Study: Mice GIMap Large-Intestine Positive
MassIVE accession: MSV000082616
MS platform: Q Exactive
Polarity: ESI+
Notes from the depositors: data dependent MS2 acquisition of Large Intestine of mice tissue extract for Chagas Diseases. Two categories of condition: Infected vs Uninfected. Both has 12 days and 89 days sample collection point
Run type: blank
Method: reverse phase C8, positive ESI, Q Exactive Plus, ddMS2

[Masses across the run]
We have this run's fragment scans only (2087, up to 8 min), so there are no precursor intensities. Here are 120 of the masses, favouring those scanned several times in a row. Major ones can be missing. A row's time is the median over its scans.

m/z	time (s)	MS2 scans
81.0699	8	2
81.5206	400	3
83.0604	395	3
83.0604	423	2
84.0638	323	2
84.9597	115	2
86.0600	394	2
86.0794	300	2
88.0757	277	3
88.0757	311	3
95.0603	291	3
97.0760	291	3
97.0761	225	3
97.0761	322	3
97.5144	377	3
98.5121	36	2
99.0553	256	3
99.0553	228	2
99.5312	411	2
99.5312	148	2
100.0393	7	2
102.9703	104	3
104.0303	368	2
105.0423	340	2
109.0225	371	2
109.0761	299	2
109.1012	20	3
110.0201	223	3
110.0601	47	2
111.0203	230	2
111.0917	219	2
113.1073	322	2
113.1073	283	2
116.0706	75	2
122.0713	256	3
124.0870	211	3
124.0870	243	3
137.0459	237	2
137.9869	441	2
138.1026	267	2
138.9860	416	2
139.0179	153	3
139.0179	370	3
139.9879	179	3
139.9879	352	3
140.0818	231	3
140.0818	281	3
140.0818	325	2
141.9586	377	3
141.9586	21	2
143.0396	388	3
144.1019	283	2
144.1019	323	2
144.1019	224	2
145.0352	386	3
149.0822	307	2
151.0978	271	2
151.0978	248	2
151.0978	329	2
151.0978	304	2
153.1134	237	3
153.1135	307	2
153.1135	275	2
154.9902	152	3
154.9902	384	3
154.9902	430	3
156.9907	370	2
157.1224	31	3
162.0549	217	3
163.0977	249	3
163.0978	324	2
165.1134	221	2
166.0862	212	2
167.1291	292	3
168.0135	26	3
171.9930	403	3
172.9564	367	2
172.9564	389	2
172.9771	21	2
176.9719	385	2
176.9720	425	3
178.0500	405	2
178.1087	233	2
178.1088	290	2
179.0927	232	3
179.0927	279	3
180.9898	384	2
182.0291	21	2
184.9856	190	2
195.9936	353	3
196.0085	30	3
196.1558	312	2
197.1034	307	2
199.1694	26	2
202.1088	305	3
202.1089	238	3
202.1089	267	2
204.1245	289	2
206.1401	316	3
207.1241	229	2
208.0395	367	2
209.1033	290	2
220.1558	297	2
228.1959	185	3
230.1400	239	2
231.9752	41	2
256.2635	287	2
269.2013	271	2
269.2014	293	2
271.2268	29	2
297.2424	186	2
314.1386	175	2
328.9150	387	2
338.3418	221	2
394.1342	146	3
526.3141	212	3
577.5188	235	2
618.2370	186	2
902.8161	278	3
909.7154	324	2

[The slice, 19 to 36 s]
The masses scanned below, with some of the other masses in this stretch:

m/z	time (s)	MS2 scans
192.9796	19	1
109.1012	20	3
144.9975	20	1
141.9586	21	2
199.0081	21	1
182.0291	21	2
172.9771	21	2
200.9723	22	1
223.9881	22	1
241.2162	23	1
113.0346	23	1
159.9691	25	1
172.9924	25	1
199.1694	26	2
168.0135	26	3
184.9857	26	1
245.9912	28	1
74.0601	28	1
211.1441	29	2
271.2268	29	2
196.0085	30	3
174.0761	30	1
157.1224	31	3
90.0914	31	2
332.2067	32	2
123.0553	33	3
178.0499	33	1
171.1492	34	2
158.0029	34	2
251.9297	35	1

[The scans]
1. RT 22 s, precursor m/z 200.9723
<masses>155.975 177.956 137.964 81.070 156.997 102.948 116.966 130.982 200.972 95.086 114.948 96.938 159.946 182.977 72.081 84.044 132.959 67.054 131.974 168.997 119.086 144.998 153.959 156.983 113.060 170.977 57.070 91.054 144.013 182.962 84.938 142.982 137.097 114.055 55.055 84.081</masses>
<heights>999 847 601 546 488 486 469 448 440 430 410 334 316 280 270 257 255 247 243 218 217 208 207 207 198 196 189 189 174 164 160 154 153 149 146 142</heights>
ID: Likely inorganic or metal-containing ion. A better scan would help confirm this. (p = 0.78)

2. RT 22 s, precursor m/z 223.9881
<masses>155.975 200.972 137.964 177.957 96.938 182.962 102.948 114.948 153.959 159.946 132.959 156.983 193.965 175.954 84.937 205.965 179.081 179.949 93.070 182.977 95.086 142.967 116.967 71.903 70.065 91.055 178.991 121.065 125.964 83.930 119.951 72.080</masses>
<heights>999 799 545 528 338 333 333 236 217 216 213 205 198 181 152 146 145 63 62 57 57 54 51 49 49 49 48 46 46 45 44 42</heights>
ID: Likely inorganic or metal-containing ion. A better scan would help confirm this. (p = 0.78)

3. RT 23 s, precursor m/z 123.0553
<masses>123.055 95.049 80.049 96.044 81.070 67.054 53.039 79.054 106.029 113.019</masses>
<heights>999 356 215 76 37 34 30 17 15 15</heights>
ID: The ion is C6H7N2O+.

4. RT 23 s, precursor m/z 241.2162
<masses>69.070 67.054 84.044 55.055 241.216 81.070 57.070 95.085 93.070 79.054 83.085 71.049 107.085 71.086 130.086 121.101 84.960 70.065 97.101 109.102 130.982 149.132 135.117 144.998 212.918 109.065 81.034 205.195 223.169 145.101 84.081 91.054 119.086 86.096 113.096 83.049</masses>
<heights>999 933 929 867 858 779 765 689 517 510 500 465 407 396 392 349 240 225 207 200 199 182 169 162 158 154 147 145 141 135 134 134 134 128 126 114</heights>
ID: Mass differences fit 2 H2O to 205.195. Fragments with one fitting formula: 113.096 C7H13O+, 97.101 C7H13+, 95.085 C7H11+, 83.085 C6H11+, 83.049 C5H7O+, 81.070 C6H9+, 71.086 C5H11+, 71.049 C4H7O+, 69.070 C5H9+, 67.054 C5H7+, 57.070 C4H9+, 55.055 C4H7+. No formula scored well. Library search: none.

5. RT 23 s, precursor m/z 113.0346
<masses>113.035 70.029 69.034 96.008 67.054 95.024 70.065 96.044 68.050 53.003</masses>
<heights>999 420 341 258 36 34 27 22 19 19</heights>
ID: Tentatively Uracil, O=c1cc[nH]c(=O)[nH]1 or a related isomer (C4H4N2O2, [M+H]+). (p = 0.58).
Candidates for C4H4N2O2 [M+H]+, with the chance of each: 0.44 Uracil, O=c1cc[nH]c(=O)[nH]1; 0.56 not listed
Assigned peaks: 53.003 = C3HO+ (CH4N2O lost); 70.029 = C3H4NO+ (HNCO lost); 95.024 = C4H3N2O+ (H2O lost); 96.008 = C4H2NO2+ (NH3 lost); 113.035 = C4H5N2O2+ precursor

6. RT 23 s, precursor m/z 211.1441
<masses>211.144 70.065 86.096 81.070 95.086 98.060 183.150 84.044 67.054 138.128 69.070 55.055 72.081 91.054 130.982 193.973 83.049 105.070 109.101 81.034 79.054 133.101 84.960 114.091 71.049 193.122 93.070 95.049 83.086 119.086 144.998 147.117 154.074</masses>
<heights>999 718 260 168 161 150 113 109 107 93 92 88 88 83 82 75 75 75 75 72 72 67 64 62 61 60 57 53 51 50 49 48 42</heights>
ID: [M+H]+ of C11H18N2O2; probably Cyclo(proline-leucine), CC(C)CC1NC(=O)C2CCCN2C1=O or a near isomer. (p = 0.83). Class: Carboxylic acids and derivatives.
Candidates for C11H18N2O2 [M+H]+, with the chance of each: 0.48 Cyclo(proline-leucine), CC(C)CC1NC(=O)C2CCCN2C1=O; 0.52 not listed
Assigned peaks: 55.055 = C4H7+; 67.054 = C5H7+; 69.070 = C5H9+; 70.065 = C4H8N+; 71.049 = C4H7O+; 72.081 = C4H10N+; 79.054 = C6H7+; 81.034 = C5H5O+; 81.070 = C6H9+; 83.049 = C5H7O+; 83.086 = C6H11+; 84.044 = C4H6NO+; 86.096 = C5H12N+; 91.054 = C7H7+; 93.070 = C7H9+; 95.049 = C6H7O+; 95.086 = C7H11+; 98.060 = C5H8NO+; 105.070 = C8H9+; 109.101 = C8H13+; 114.091 = C6H12NO+ (C5H7NO lost); 119.086 = C9H11+ (C2H8N2O2 lost); 133.101 = C10H13+ (CH6N2O2 lost); 138.128 = C9H16N+ (C2H3NO2 lost); 183.150 = C10H19N2O+ (CO lost); 211.144 = C11H19N2O2+ precursor

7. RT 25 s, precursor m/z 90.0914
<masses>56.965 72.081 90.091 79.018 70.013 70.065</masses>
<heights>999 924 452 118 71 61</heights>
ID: The ion is C4H12NO+.

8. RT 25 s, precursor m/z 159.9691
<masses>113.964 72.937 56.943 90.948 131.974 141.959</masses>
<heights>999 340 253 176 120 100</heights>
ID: Likely inorganic or metal-containing ion. (p = 0.80)

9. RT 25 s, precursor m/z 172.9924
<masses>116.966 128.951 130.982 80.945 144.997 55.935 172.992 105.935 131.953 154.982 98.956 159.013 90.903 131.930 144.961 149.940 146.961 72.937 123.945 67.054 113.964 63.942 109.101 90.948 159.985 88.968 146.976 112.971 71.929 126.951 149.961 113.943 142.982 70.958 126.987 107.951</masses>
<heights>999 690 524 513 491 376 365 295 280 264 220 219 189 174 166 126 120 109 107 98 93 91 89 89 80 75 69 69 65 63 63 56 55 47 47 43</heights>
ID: Likely inorganic or metal-containing ion. (p = 0.80)

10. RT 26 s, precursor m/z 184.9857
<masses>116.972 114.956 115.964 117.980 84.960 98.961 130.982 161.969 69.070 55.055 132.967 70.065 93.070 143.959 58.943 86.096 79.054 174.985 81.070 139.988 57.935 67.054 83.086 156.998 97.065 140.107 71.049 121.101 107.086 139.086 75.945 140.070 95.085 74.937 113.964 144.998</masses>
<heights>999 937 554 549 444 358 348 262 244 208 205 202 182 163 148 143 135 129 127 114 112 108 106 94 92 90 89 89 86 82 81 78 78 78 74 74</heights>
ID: Likely inorganic or metal-containing ion. A better scan would help confirm this. (p = 0.78)

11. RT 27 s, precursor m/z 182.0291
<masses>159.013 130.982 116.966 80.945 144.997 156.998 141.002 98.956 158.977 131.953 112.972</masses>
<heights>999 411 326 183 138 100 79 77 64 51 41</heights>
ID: Likely inorganic or metal-containing ion. A better scan would help confirm this. (p = 0.78)

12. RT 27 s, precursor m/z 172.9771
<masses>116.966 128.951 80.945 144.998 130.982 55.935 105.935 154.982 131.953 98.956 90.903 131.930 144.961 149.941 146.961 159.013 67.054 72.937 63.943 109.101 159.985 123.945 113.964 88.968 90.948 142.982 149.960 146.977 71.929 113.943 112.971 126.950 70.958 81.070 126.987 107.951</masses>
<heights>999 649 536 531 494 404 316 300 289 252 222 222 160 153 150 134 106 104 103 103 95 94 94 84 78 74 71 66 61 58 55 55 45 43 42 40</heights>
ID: Likely inorganic or metal-containing ion. (p = 0.80)

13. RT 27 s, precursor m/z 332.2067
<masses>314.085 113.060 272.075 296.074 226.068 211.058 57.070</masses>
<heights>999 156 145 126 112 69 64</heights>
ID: Tentative composition C16H30NO6+. A better scan would help confirm this.

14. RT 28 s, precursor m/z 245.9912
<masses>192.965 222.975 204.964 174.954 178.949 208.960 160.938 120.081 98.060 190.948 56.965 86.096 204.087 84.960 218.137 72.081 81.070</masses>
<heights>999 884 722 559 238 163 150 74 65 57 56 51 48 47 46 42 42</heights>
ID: Likely inorganic or metal-containing ion. (p = 0.80)

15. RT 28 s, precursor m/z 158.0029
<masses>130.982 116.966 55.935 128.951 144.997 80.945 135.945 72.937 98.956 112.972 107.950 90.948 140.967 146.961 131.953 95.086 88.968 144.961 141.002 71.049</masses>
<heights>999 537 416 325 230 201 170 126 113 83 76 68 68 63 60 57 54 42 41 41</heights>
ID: Likely inorganic or metal-containing ion. (p = 0.80)

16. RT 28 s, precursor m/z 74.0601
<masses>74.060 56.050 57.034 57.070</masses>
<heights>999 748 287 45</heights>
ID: Tentatively Aminoacetone, CC(=O)CN (C3H7NO, [M+H]+). (p = 0.52).
Candidates for C3H7NO [M+H]+, with the chance of each: 0.52 Aminoacetone, CC(=O)CN; 0.48 not listed
Assigned peaks: 56.050 = C3H6N+ (H2O lost); 57.034 = C3H5O+ (NH3 lost); 74.060 = C3H8NO+ precursor

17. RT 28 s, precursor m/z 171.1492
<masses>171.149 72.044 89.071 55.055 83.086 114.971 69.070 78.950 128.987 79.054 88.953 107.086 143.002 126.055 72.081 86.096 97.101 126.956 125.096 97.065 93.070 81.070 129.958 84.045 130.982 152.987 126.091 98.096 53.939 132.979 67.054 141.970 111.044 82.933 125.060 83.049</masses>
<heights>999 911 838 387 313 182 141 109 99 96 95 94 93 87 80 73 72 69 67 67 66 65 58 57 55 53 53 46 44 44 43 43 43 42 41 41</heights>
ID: Likely formula C9H18N2O ([M+H]+, ion C9H19N2O+). (p = 0.88).
Candidates for C9H18N2O [M+H]+, with the chance of each: 0.22 3-Cyclohexyl-1,1-dimethylurea, CN(C)C(=O)NC1CCCCC1; 0.78 not listed
Assigned peaks: 55.055 = C4H7+; 67.054 = C5H7+; 69.070 = C5H9+; 72.044 = C3H6NO+ (C6H13N lost); 72.081 = C4H10N+ (C5H9NO lost); 79.054 = C6H7+; 81.070 = C6H9+ (C3H10N2O lost); 83.049 = C5H7O+ (C4H12N2 lost); 83.086 = C6H11+ (C3H8N2O lost); 84.045 = C4H6NO+ (C5H13N lost); 86.096 = C5H12N+ (C4H7NO lost); 89.071 = C3H9N2O+ (C6H10 lost); 93.070 = C7H9+; 97.065 = C6H9O+ (C3H10N2 lost); 97.101 = C7H13+ (C2H6N2O lost); 98.096 = C6H12N+ (C3H7NO lost); 107.086 = C8H11+; 125.096 = C8H13O+ (CH6N2 lost); 126.091 = C7H12NO+ (C2H7N lost); 171.149 = C9H19N2O+ precursor

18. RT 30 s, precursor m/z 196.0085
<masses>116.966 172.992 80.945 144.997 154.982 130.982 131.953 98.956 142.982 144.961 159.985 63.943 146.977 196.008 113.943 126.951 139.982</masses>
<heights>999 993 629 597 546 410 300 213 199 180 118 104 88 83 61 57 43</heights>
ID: Likely inorganic or metal-containing ion. (p = 0.80)

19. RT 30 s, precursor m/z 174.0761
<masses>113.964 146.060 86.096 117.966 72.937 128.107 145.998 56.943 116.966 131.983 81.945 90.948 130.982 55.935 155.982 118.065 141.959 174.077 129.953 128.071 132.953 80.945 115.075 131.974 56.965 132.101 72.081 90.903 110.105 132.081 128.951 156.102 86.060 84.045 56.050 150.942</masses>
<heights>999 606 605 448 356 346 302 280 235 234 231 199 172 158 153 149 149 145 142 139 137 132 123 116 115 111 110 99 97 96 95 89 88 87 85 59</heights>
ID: Tentative composition C7H12NO4+. This spectrum alone may not be enough to confirm it. Some main peaks are unassigned, so the spectrum may be mixed.

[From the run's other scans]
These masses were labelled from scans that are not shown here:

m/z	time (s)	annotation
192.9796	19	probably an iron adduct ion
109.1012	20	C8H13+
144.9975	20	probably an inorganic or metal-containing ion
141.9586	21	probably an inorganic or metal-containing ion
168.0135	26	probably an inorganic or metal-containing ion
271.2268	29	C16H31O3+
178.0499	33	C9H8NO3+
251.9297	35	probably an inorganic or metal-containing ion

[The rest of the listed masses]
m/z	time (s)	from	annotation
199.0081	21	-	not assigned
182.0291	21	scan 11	probably an inorganic or metal-containing ion
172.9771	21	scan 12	probably an inorganic or metal-containing ion
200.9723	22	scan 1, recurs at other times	probably an inorganic or metal-containing ion (perhaps background, or a peak's tail)
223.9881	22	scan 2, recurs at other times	probably an inorganic or metal-containing ion (perhaps background, or a peak's tail)
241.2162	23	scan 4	not assigned
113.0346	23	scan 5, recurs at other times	tentatively Uracil or an isomer, C4H4N2O2 [M+H]+ (perhaps background, or a peak's tail)
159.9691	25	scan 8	probably an inorganic or metal-containing ion
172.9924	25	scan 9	probably an inorganic or metal-containing ion
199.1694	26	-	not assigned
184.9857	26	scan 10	probably an inorganic or metal-containing ion
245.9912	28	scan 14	probably an inorganic or metal-containing ion
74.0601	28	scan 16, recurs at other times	tentatively Aminoacetone, C3H7NO [M+H]+ (perhaps background, or a peak's tail)
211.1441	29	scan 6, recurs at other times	likely Cyclo(proline-leucine) or an isomer, C11H18N2O2 [M+H]+ (perhaps background, or a peak's tail)
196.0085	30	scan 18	probably an inorganic or metal-containing ion
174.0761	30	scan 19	tentatively C7H12NO4+ (the spectrum may be mixed)
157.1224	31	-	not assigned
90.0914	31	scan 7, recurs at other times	probably C4H12NO+ (perhaps background, or a peak's tail)
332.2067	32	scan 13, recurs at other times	tentatively C16H30NO6+ (perhaps background, or a peak's tail)
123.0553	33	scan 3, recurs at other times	probably C6H7N2O+ (perhaps background, or a peak's tail)
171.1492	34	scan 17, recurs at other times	probably C9H18N2O [M+H]+ (perhaps background, or a peak's tail)
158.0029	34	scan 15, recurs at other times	probably an inorganic or metal-containing ion (perhaps background, or a peak's tail)